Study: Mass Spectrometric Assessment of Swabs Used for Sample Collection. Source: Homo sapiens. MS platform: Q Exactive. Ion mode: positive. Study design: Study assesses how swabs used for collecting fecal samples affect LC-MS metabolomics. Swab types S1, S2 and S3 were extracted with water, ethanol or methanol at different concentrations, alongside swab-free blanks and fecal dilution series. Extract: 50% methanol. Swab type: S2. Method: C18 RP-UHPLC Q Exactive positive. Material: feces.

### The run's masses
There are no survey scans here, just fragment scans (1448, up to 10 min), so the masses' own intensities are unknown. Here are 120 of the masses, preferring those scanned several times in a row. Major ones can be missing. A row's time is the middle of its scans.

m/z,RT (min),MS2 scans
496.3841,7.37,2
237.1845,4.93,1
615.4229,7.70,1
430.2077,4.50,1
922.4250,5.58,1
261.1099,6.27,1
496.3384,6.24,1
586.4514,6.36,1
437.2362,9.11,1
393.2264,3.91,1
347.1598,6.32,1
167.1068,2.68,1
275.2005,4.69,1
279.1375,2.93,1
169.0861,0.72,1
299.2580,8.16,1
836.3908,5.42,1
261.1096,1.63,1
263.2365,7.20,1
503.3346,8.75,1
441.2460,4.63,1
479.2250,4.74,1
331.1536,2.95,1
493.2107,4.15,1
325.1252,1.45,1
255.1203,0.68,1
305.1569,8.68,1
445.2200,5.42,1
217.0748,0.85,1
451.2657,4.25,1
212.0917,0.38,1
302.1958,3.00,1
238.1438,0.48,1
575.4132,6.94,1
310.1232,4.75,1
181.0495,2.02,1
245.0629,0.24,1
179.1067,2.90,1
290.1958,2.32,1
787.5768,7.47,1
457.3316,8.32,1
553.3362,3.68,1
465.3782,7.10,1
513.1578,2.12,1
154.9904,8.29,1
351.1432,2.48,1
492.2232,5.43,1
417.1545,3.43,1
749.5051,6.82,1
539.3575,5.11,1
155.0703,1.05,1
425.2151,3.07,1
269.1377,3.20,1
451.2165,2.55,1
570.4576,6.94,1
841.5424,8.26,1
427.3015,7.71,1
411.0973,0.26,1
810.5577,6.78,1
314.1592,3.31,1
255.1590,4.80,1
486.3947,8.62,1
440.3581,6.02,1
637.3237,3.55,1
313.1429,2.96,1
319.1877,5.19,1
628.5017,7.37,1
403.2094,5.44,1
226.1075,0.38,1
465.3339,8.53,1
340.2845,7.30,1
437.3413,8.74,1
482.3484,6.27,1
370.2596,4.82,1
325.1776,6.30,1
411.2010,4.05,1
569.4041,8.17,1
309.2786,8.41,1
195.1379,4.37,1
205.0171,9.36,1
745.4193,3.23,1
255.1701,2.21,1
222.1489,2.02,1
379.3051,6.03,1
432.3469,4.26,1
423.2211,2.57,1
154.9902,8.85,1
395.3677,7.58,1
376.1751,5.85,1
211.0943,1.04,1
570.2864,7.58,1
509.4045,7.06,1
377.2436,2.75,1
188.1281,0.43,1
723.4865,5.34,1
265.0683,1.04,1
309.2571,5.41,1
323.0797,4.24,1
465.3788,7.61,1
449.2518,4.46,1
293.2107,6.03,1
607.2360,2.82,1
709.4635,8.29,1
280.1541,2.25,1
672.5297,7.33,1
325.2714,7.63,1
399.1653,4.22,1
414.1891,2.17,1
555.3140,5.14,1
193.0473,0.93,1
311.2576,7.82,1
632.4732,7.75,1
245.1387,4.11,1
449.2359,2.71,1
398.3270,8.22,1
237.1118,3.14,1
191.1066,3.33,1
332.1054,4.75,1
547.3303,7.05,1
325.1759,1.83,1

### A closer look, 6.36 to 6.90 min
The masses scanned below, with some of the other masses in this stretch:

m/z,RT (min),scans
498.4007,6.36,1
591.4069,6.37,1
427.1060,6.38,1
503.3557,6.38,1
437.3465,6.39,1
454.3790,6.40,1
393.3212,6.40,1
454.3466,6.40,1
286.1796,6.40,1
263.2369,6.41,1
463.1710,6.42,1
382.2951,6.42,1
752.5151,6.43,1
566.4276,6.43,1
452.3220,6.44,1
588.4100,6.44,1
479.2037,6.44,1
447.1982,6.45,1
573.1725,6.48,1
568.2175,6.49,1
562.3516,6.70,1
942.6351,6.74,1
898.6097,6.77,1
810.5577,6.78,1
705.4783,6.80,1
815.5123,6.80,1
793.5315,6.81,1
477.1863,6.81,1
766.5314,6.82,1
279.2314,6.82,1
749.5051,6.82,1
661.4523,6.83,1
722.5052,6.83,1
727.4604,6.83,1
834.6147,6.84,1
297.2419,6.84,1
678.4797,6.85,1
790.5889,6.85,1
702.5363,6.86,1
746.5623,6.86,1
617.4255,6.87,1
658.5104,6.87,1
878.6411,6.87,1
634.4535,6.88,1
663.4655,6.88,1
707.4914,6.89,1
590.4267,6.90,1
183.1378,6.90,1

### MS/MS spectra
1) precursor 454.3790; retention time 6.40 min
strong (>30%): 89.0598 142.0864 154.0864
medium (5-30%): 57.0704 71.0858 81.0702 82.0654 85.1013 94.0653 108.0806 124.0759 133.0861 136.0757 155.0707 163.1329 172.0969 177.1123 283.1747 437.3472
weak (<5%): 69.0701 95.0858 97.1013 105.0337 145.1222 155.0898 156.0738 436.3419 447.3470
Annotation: Small ions: 154.0864 C8H12NO2+, 142.0864 C7H12NO2+, 133.0861 C6H13O3+, 89.0598 C4H9O2+, 85.1013 C6H13+. Possible markers: 133.0861 (polyethylene glycol unit), 89.0598 (polyethylene glycol unit).

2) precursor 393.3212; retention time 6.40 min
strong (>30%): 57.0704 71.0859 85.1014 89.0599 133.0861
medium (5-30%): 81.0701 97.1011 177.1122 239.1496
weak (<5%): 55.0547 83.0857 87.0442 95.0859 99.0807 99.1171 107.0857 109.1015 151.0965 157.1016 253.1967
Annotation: Likely 2-[2-[2-[2-(2-undecoxyethoxy)ethoxy]ethoxy]ethoxy]ethanol, CCCCCCCCCCCOCCOCCOCCOCCOCCO or a close isomer (C21H44O6, [M+H]+).

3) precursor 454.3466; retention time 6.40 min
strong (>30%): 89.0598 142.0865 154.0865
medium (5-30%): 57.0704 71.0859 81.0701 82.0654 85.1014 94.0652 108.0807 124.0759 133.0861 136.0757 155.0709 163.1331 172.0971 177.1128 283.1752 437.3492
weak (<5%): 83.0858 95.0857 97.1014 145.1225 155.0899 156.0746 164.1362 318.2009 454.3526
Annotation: Small ions: 154.0865 C8H12NO2+, 142.0865 C7H12NO2+, 133.0861 C6H13O3+, 89.0598 C4H9O2+, 57.0704 C4H9+. Possible markers: 133.0861 (polyethylene glycol unit), 89.0598 (polyethylene glycol unit).

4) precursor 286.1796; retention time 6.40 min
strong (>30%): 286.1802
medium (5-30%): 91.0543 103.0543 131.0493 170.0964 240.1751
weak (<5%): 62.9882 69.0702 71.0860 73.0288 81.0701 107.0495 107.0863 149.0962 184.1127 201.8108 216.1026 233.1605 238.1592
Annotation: Losses from the precursor: CH2O2 to 240.1751. Tentatively 2-(2-pentylpyrrol-1-yl)-3-phenylpropanoic acid, CCCCCc1cccn1C(Cc1ccccc1)C(=O)O (C18H23NO2, [M+H]+).
Ranked candidates for C18H23NO2 [M+H]+: 2-(2-pentylpyrrol-1-yl)-3-phenylpropanoic acid, CCCCCc1cccn1C(Cc1ccccc1)C(=O)O, p=0.62; none of these, p=0.38

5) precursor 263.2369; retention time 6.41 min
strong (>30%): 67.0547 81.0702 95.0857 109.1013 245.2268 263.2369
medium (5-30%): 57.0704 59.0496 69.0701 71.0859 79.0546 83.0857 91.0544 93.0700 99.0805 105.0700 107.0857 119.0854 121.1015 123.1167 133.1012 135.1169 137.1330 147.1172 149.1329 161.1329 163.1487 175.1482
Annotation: Losses from the precursor: H2O to 245.2268. The ion is C18H31O+. Likely class: Fatty Acyls.

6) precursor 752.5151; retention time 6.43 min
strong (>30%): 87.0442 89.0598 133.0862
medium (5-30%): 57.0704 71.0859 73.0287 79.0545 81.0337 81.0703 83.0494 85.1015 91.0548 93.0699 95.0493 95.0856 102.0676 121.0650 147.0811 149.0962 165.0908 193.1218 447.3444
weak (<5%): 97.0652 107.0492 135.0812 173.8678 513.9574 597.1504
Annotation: C38H74NO13+; most likely C38H70O13 as [M+NH4]+. No structure assigned. Likely class: Phenol ethers.
Ranked candidates for C38H70O13 [M+NH4]+: CCCCCCCCc1ccc(OCCOCCOCCOCCOCCOCCOCCOCCOCCOCCOCCOCCO)cc1, p=0.38; none of these, p=0.62

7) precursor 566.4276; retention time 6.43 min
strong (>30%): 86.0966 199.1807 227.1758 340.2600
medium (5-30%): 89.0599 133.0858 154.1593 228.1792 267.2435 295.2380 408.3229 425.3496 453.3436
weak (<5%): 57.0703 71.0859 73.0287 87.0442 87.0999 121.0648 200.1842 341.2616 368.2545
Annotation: C30H56N5O5+; most likely C30H55N5O5 as [M+H]+. No structure assigned. Likely class: Carboxylic acids and derivatives.
Ranked candidates for C30H55N5O5 [M+H]+: CC(C)CC1NC(=O)C(CC(C)C)NC(=O)C(CC(C)C)NC(=O)C(CC(C)C)NC(=O)C(CC(C)C)NC1=O, p=0.19; Viscumamide, CCC(C)C1NC(=O)C(CC(C)C)NC(=O)C(C(C)CC)NC(=O)C(CC(C)C)NC(=O)C(CC(C)C)NC1=O, p=0.13; Clavatustide C, CCC(C)C1NC(=O)C(CC(C)C)NC(=O)C(CC(C)C)NC(=O)C(CC(C)C)NC(=O)C(C(C)CC)NC1=O, p=0.07; Cyclo-(L-Ile-Leu-Leu-Leu-Leu), CCC(C)C1NC(=O)C(CC(C)C)NC(=O)C(CC(C)C)NC(=O)C(CC(C)C)NC(=O)C(CC(C)C)NC1=O, p=0.07; none of these, p=0.54

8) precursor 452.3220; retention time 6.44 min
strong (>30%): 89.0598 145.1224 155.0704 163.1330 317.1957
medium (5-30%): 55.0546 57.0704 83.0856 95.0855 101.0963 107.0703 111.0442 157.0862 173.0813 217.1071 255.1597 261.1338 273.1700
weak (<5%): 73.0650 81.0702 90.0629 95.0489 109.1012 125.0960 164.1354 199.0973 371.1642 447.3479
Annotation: Likely Bis[2-(2-butoxyethoxy)ethyl] hexandioate, CCCCOCCOCCOC(=O)CCCCC(=O)OCCOCCOCCCC (C22H42O8, [M+NH4]+).
Ranked candidates for C22H42O8 [M+NH4]+: Bis[2-(2-butoxyethoxy)ethyl] hexandioate, CCCCOCCOCCOC(=O)CCCCC(=O)OCCOCCOCCCC, p=0.71; bis[2-(2-butoxyethoxy)ethyl] 2-propylpropanedioate, CCCCOCCOCCOC(=O)C(CCC)C(=O)OCCOCCOCCCC, p=0.03; none of these, p=0.26

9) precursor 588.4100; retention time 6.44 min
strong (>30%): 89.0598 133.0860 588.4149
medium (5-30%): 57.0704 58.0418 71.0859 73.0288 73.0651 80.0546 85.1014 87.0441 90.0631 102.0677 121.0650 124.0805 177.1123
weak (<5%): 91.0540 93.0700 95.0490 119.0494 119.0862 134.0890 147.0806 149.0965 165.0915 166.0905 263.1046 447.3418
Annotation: Comes out with scan 7, and the two masses fit one molecule, C30H55N5O5, as [M+H]+ there and [M+Na]+ here. Tentatively Viscumamide, CCC(C)C1NC(=O)C(CC(C)C)NC(=O)C(C(C)CC)NC(=O)C(CC(C)C)NC(=O)C(CC(C)C)NC1=O or a related isomer (C30H55N5O5, [M+Na]+). Likely class: Carboxylic acids and derivatives. Another ion of the same compound would help confirm this.

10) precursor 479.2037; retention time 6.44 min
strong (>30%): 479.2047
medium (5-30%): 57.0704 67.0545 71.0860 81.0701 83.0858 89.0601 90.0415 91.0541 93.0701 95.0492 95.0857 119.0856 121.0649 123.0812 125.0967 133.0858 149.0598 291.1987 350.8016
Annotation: Best ion formula, uncertain: C26H32NaO7+. Another ion of the same compound would help confirm this.

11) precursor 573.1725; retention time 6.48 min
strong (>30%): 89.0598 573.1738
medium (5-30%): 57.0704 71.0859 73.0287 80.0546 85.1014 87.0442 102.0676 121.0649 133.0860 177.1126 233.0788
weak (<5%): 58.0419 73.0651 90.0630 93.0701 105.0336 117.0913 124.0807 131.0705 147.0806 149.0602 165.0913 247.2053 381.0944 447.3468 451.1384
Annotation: C30H30NaO10+; most likely C30H30O10 as [M+Na]+. No structure assigned. Another ion of the same compound would help confirm this.

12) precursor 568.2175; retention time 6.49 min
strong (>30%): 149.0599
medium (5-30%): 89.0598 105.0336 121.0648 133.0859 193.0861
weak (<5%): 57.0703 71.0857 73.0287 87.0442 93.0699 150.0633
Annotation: Appears at about the same time as scan 11, and together they fit one molecule, C30H30O10, as [M+Na]+ there and [M+NH4]+ here. So this ion is probably C30H34NO10+.
Ranked candidates for C30H30O10 [M+NH4]+: O=C(OCCOCCOC(=O)c1ccccc1C(=O)OCCOCCOC(=O)c1ccccc1)c1ccccc1 (in silico), p=0.17; none of these, p=0.83

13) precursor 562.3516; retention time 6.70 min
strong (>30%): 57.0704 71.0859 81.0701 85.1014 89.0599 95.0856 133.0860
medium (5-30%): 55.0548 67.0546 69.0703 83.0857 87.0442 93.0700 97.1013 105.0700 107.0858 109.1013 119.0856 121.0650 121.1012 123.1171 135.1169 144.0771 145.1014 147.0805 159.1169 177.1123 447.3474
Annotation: Small ions: 133.0860 C6H13O3+, 95.0856 C7H11+, 89.0599 C4H9O2+, 81.0701 C6H9+, 71.0859 C5H11+. Possible markers: 133.0860 (polyethylene glycol unit), 89.0599 (polyethylene glycol unit).

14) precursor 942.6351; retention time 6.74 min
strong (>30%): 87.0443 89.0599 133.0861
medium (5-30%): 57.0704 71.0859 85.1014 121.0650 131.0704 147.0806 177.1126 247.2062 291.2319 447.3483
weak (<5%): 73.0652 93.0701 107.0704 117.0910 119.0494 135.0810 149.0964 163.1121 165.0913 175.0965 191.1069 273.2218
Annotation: Tentatively CCCCCCCCCc1ccc(OCCOCCOCCOCCOCCOCCOCCOCCOCCOCCOCCOCCOCCOCCOCCOCCO)cc1 or a related isomer (C47H88O17, [M+NH4]+).
Ranked candidates for C47H88O17 [M+NH4]+: CCCCCCCCCc1ccc(OCCOCCOCCOCCOCCOCCOCCOCCOCCOCCOCCOCCOCCOCCOCCOCCO)cc1, p=0.37; CCCCCCC(C)(C)c1ccc(OCCOCCOCCOCCOCCOCCOCCOCCOCCOCCOCCOCCOCCOCCOCCOCCO)cc1, p=0.07; CCCCCC(C)(CC)c1ccc(OCCOCCOCCOCCOCCOCCOCCOCCOCCOCCOCCOCCOCCOCCOCCOCCO)cc1, p=0.06; CCCC(C)(CC(C)C)c1ccc(OCCOCCOCCOCCOCCOCCOCCOCCOCCOCCOCCOCCOCCOCCOCCOCCO)cc1, p=0.06; none of these, p=0.44

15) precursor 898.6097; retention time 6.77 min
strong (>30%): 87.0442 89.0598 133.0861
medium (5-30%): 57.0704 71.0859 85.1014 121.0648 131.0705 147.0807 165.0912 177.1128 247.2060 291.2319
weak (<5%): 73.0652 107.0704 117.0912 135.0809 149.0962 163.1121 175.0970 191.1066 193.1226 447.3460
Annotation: Tentatively CCCCCCCCCc1ccc(OCCOCCOCCOCCOCCOCCOCCOCCOCCOCCOCCOCCOCCOCCOCCO)cc1 or a related isomer (C45H84O16, [M+NH4]+).
Ranked candidates for C45H84O16 [M+NH4]+: CCCCCCCCCc1ccc(OCCOCCOCCOCCOCCOCCOCCOCCOCCOCCOCCOCCOCCOCCOCCO)cc1, p=0.39; CCC(C)CCC(CC)c1ccc(OCCOCCOCCOCCOCCOCCOCCOCCOCCOCCOCCOCCOCCOCCOCCO)cc1, p=0.04; none of these, p=0.57

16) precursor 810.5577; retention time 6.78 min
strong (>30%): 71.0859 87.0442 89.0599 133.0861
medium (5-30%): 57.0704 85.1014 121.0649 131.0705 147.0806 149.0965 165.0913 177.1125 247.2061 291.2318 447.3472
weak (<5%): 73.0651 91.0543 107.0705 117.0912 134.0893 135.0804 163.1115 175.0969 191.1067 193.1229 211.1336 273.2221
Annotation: Tentatively CCCCCCCCCc1ccc(OCCOCCOCCOCCOCCOCCOCCOCCOCCOCCOCCOCCOCCO)cc1 or a related isomer (C41H76O14, [M+NH4]+).
Ranked candidates for C41H76O14 [M+NH4]+: CCCCCCCCCc1ccc(OCCOCCOCCOCCOCCOCCOCCOCCOCCOCCOCCOCCOCCO)cc1, p=0.23; CCCCCCC(C)(C)c1ccc(OCCOCCOCCOCCOCCOCCOCCOCCOCCOCCOCCOCCOCCO)cc1, p=0.05; CCC(C)CCC(CC)c1ccc(OCCOCCOCCOCCOCCOCCOCCOCCOCCOCCOCCOCCOCCO)cc1, p=0.05; CCCCCC(C)(CC)c1ccc(OCCOCCOCCOCCOCCOCCOCCOCCOCCOCCOCCOCCOCCO)cc1, p=0.03; none of these, p=0.64

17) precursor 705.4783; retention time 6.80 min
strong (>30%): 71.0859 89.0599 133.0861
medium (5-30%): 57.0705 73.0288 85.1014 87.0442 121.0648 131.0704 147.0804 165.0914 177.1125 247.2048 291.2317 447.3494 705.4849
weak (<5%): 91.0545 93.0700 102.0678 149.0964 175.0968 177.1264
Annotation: Tentatively CCCCCCCCCc1ccc(OCCOCCOCCOCCOCCOCCOCCOCCOCCOCCOCCO)cc1 or a related isomer (C37H68O12, [M+H]+).
Ranked candidates for C37H68O12 [M+H]+: CCCCCCCCCc1ccc(OCCOCCOCCOCCOCCOCCOCCOCCOCCOCCOCCO)cc1, p=0.30; none of these, p=0.70

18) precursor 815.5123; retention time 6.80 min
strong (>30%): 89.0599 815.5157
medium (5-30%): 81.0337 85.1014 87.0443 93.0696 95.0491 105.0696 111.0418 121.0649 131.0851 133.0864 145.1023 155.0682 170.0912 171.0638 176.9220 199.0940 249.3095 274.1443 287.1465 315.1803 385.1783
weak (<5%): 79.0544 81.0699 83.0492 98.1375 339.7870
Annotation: Appears at about the same time as scan 16, and the two masses fit one molecule, C41H76O14, as [M+NH4]+ there and [M+Na]+ here. That would make the ion C41H76NaO14+.
Ranked candidates for C41H76O14 [M+Na]+: CCCCCCCCCc1ccc(OCCOCCOCCOCCOCCOCCOCCOCCOCCOCCOCCOCCOCCO)cc1, p=0.38; CCCCCCCCCOCCOCCOCCOCCOCCOCCOCCOCCOCCOCCOCCOCCOCCOc1ccccc1, p=0.07; CCCCCCC(C)(C)c1ccc(OCCOCCOCCOCCOCCOCCOCCOCCOCCOCCOCCOCCOCCO)cc1, p=0.03; none of these, p=0.52

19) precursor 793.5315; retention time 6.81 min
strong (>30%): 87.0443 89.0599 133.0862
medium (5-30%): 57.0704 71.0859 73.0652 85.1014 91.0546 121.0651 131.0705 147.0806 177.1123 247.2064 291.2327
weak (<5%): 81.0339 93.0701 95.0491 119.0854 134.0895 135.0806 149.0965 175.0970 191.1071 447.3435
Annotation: Elutes with scan 16, and the two masses fit one molecule, C41H76O14, as [M+NH4]+ there and [M+H]+ here. Tentatively CCCCCCCCCc1ccc(OCCOCCOCCOCCOCCOCCOCCOCCOCCOCCOCCOCCOCCO)cc1 or a related isomer (C41H76O14, [M+H]+). Likely class: Phenol ethers.
Ranked candidates for C41H76O14 [M+H]+: CCCCCCCCCc1ccc(OCCOCCOCCOCCOCCOCCOCCOCCOCCOCCOCCOCCOCCO)cc1, p=0.31; CCC(C)CCC(CC)c1ccc(OCCOCCOCCOCCOCCOCCOCCOCCOCCOCCOCCOCCOCCO)cc1, p=0.05; CCCCCCC(C)(C)c1ccc(OCCOCCOCCOCCOCCOCCOCCOCCOCCOCCOCCOCCOCCO)cc1, p=0.03; none of these, p=0.61

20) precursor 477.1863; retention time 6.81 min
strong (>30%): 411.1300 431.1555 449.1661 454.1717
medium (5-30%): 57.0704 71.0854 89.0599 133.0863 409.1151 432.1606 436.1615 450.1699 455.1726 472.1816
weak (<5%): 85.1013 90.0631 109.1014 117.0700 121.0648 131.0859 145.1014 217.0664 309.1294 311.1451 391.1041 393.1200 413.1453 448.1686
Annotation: Small ions: 133.0863 C6H13O3+, 89.0599 C4H9O2+, 71.0854 C5H11+, 57.0704 C4H9+. Possible markers: 89.0599 (polyethylene glycol unit).

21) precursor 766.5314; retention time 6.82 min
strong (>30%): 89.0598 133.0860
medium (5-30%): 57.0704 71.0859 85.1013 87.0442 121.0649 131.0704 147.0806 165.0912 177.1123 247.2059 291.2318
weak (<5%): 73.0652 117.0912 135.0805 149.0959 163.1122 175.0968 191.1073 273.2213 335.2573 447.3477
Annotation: Tentatively CCCCCCCCCc1ccc(OCCOCCOCCOCCOCCOCCOCCOCCOCCOCCOCCOCCO)cc1 or a related isomer (C39H72O13, [M+NH4]+).
Ranked candidates for C39H72O13 [M+NH4]+: CCCCCCCCCc1ccc(OCCOCCOCCOCCOCCOCCOCCOCCOCCOCCOCCOCCO)cc1, p=0.33; CCCCCCC(C)(C)c1ccc(OCCOCCOCCOCCOCCOCCOCCOCCOCCOCCOCCOCCO)cc1, p=0.04; none of these, p=0.63

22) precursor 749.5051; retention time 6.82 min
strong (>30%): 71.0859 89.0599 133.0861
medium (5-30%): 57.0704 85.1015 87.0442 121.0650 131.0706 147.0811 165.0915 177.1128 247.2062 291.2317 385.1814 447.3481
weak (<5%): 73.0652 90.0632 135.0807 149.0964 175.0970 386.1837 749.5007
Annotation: Comes out with scan 21, and together they fit one molecule, C39H72O13, as [M+NH4]+ there and [M+H]+ here. Tentatively CCCCCCCCCc1ccc(OCCOCCOCCOCCOCCOCCOCCOCCOCCOCCOCCOCCO)cc1 or a related isomer (C39H72O13, [M+H]+).
Ranked candidates for C39H72O13 [M+H]+: CCCCCCCCCc1ccc(OCCOCCOCCOCCOCCOCCOCCOCCOCCOCCOCCOCCO)cc1, p=0.38; none of these, p=0.62

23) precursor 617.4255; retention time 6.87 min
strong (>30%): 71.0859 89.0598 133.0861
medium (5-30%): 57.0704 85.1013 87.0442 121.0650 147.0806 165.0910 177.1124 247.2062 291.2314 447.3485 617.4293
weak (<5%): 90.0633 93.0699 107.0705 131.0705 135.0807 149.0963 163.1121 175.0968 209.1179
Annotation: Likely Nonoxynol-9, CCCCCCCCCc1ccc(OCCOCCOCCOCCOCCOCCOCCOCCOCCO)cc1 (C33H60O10, [M+H]+). Likely class: Phenol ethers.
Ranked candidates for C33H60O10 [M+H]+: Nonoxynol-9, CCCCCCCCCc1ccc(OCCOCCOCCOCCOCCOCCOCCOCCOCCO)cc1, p=0.75; CCC(C)CC(C)(CC)c1ccc(OCCOCCOCCOCCOCCOCCOCCOCCOCCO)cc1, p=0.04; none of these, p=0.21

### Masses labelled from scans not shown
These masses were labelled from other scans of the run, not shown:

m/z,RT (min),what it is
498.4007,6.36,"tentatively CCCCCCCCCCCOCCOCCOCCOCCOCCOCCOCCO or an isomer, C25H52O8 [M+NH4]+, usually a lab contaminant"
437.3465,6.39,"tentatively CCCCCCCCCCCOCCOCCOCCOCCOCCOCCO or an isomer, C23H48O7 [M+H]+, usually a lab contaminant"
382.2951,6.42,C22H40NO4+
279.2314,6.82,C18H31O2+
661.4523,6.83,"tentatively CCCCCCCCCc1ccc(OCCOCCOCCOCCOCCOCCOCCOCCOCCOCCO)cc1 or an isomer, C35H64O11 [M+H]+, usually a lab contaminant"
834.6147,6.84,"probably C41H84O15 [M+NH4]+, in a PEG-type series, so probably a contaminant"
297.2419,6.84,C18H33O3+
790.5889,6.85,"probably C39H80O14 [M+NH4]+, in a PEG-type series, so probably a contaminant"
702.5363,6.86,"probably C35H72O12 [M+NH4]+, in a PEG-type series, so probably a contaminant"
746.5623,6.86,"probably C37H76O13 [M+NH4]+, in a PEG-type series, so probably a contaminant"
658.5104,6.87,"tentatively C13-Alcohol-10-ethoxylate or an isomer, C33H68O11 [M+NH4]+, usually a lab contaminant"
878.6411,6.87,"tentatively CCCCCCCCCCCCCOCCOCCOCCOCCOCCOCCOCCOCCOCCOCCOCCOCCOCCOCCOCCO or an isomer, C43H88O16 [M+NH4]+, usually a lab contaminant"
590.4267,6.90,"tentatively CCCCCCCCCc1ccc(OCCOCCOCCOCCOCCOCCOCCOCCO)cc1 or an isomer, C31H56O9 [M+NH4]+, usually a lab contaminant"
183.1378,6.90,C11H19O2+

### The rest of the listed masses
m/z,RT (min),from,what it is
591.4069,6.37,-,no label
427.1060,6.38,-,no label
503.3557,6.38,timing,"probably [M+Na]+ of the molecule that gives 498.4007 (tentatively CCCCCCCCCCCOCCOCCOCCOCCOCCOCCOCCO or an isomer), usually a lab contaminant"
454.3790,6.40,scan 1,no label
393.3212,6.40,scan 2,"likely 2-[2-[2-[2-(2-undecoxyethoxy)ethoxy]ethoxy]ethoxy]ethanol or an isomer, C21H44O6 [M+H]+, usually a lab contaminant"
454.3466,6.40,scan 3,no label
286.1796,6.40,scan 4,"tentatively 2-(2-pentylpyrrol-1-yl)-3-phenylpropanoic acid, C18H23NO2 [M+H]+"
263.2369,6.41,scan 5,C18H31O+
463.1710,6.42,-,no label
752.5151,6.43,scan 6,probably C38H70O13 [M+NH4]+
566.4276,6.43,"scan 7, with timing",probably [M+H]+ of the molecule that gives 588.4100 (tentatively Viscumamide or an isomer)
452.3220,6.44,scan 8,"likely Bis[2-(2-butoxyethoxy)ethyl] hexandioate, C22H42O8 [M+NH4]+, usually a lab contaminant"
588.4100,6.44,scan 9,"tentatively Viscumamide or an isomer, C30H55N5O5 [M+Na]+"
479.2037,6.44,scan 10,tentatively C26H32NaO7+
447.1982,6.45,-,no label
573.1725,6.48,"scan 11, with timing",probably [M+Na]+ of the molecule that gives 568.2175 (C30H30O10)
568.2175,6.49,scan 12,probably C30H30O10 [M+NH4]+
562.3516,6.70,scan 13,no label
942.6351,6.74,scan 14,"tentatively CCCCCCCCCc1ccc(OCCOCCOCCOCCOCCOCCOCCOCCOCCOCCOCCOCCOCCOCCOCCOCCO)cc1 or an isomer, C47H88O17 [M+NH4]+, usually a lab contaminant"
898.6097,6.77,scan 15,"tentatively CCCCCCCCCc1ccc(OCCOCCOCCOCCOCCOCCOCCOCCOCCOCCOCCOCCOCCOCCOCCO)cc1 or an isomer, C45H84O16 [M+NH4]+, usually a lab contaminant"
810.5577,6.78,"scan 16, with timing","probably [M+NH4]+ of the molecule that gives 793.5315 (C41H76O14), usually a lab contaminant"
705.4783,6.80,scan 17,"tentatively CCCCCCCCCc1ccc(OCCOCCOCCOCCOCCOCCOCCOCCOCCOCCOCCO)cc1 or an isomer, C37H68O12 [M+H]+, usually a lab contaminant"
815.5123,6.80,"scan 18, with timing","probably [M+Na]+ of the molecule that gives 793.5315 (C41H76O14), usually a lab contaminant"
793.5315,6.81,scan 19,"tentatively CCCCCCCCCc1ccc(OCCOCCOCCOCCOCCOCCOCCOCCOCCOCCOCCOCCOCCO)cc1 or an isomer, C41H76O14 [M+H]+, usually a lab contaminant"
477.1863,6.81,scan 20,no label
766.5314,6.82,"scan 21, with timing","probably [M+NH4]+ of the molecule that gives 749.5051 (C39H72O13), usually a lab contaminant"
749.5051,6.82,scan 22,"tentatively CCCCCCCCCc1ccc(OCCOCCOCCOCCOCCOCCOCCOCCOCCOCCOCCOCCO)cc1 or an isomer, C39H72O13 [M+H]+, usually a lab contaminant"
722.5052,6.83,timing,"probably [M+NH4]+ of the molecule that gives 705.4783 (C37H68O12), usually a lab contaminant"
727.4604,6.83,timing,"probably [M+Na]+ of the molecule that gives 705.4783 (C37H68O12), usually a lab contaminant"
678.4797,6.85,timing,"probably [M+NH4]+ of the molecule that gives 661.4523 (C35H64O11), usually a lab contaminant"
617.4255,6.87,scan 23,"likely Nonoxynol-9, C33H60O10 [M+H]+, usually a lab contaminant"
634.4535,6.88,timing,"probably [M+NH4]+ of the molecule that gives 617.4255 (likely Nonoxynol-9), usually a lab contaminant"
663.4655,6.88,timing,"probably [M+Na]+ of the molecule that gives 658.5104 (tentatively C13-Alcohol-10-ethoxylate or an isomer), usually a lab contaminant"
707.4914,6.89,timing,"probably [M+Na]+ of the molecule that gives 702.5363 (C35H72O12), in a PEG-type series, so probably a contaminant"

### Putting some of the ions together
- At 6.36 min, 2 masses probably come from one molecule, tentatively CCCCCCCCCCCOCCOCCOCCOCCOCCOCCOCCO or an isomer (C25H52O8), usually a lab contaminant: 498.4007 [M+NH4]+ and 503.3557 [M+Na]+.
- At 6.44 min, 2 masses probably come from one molecule, tentatively Viscumamide or an isomer (C30H55N5O5): 588.4100 [M+Na]+ and 566.4276 [M+H]+.
- At 6.49 min, 2 masses probably come from one molecule, C30H30O10: 568.2175 [M+NH4]+ and 573.1725 [M+Na]+.
- At 6.80 min, 3 masses probably come from one molecule, tentatively CCCCCCCCCc1ccc(OCCOCCOCCOCCOCCOCCOCCOCCOCCOCCOCCO)cc1 or an isomer (C37H68O12), usually a lab contaminant: 705.4783 [M+H]+, 727.4604 [M+Na]+ and 722.5052 [M+NH4]+.
- At 6.81 min, 3 masses probably come from one molecule, tentatively CCCCCCCCCc1ccc(OCCOCCOCCOCCOCCOCCOCCOCCOCCOCCOCCOCCOCCO)cc1 or an isomer (C41H76O14), usually a lab contaminant: 793.5315 [M+H]+, 815.5123 [M+Na]+ and 810.5577 [M+NH4]+.
- At 6.82 min, 2 masses probably come from one molecule, tentatively CCCCCCCCCc1ccc(OCCOCCOCCOCCOCCOCCOCCOCCOCCOCCOCCOCCO)cc1 or an isomer (C39H72O13), usually a lab contaminant: 749.5051 [M+H]+ and 766.5314 [M+NH4]+.
- At 6.83 min, 2 masses probably come from one molecule, tentatively CCCCCCCCCc1ccc(OCCOCCOCCOCCOCCOCCOCCOCCOCCOCCO)cc1 or an isomer (C35H64O11), usually a lab contaminant: 661.4523 [M+H]+ and 678.4797 [M+NH4]+.
- At 6.86 min, 2 masses probably come from one molecule, C35H72O12, in a PEG-type series, so probably a contaminant: 702.5363 [M+NH4]+ and 707.4914 [M+Na]+.
- At 6.87 min, 2 masses probably come from one molecule, likely Nonoxynol-9 (C33H60O10), usually a lab contaminant: 617.4255 [M+H]+ and 634.4535 [M+NH4]+.
- At 6.87 min, 2 masses probably come from one molecule, tentatively C13-Alcohol-10-ethoxylate or an isomer (C33H68O11), usually a lab contaminant: 658.5104 [M+NH4]+ and 663.4655 [M+Na]+.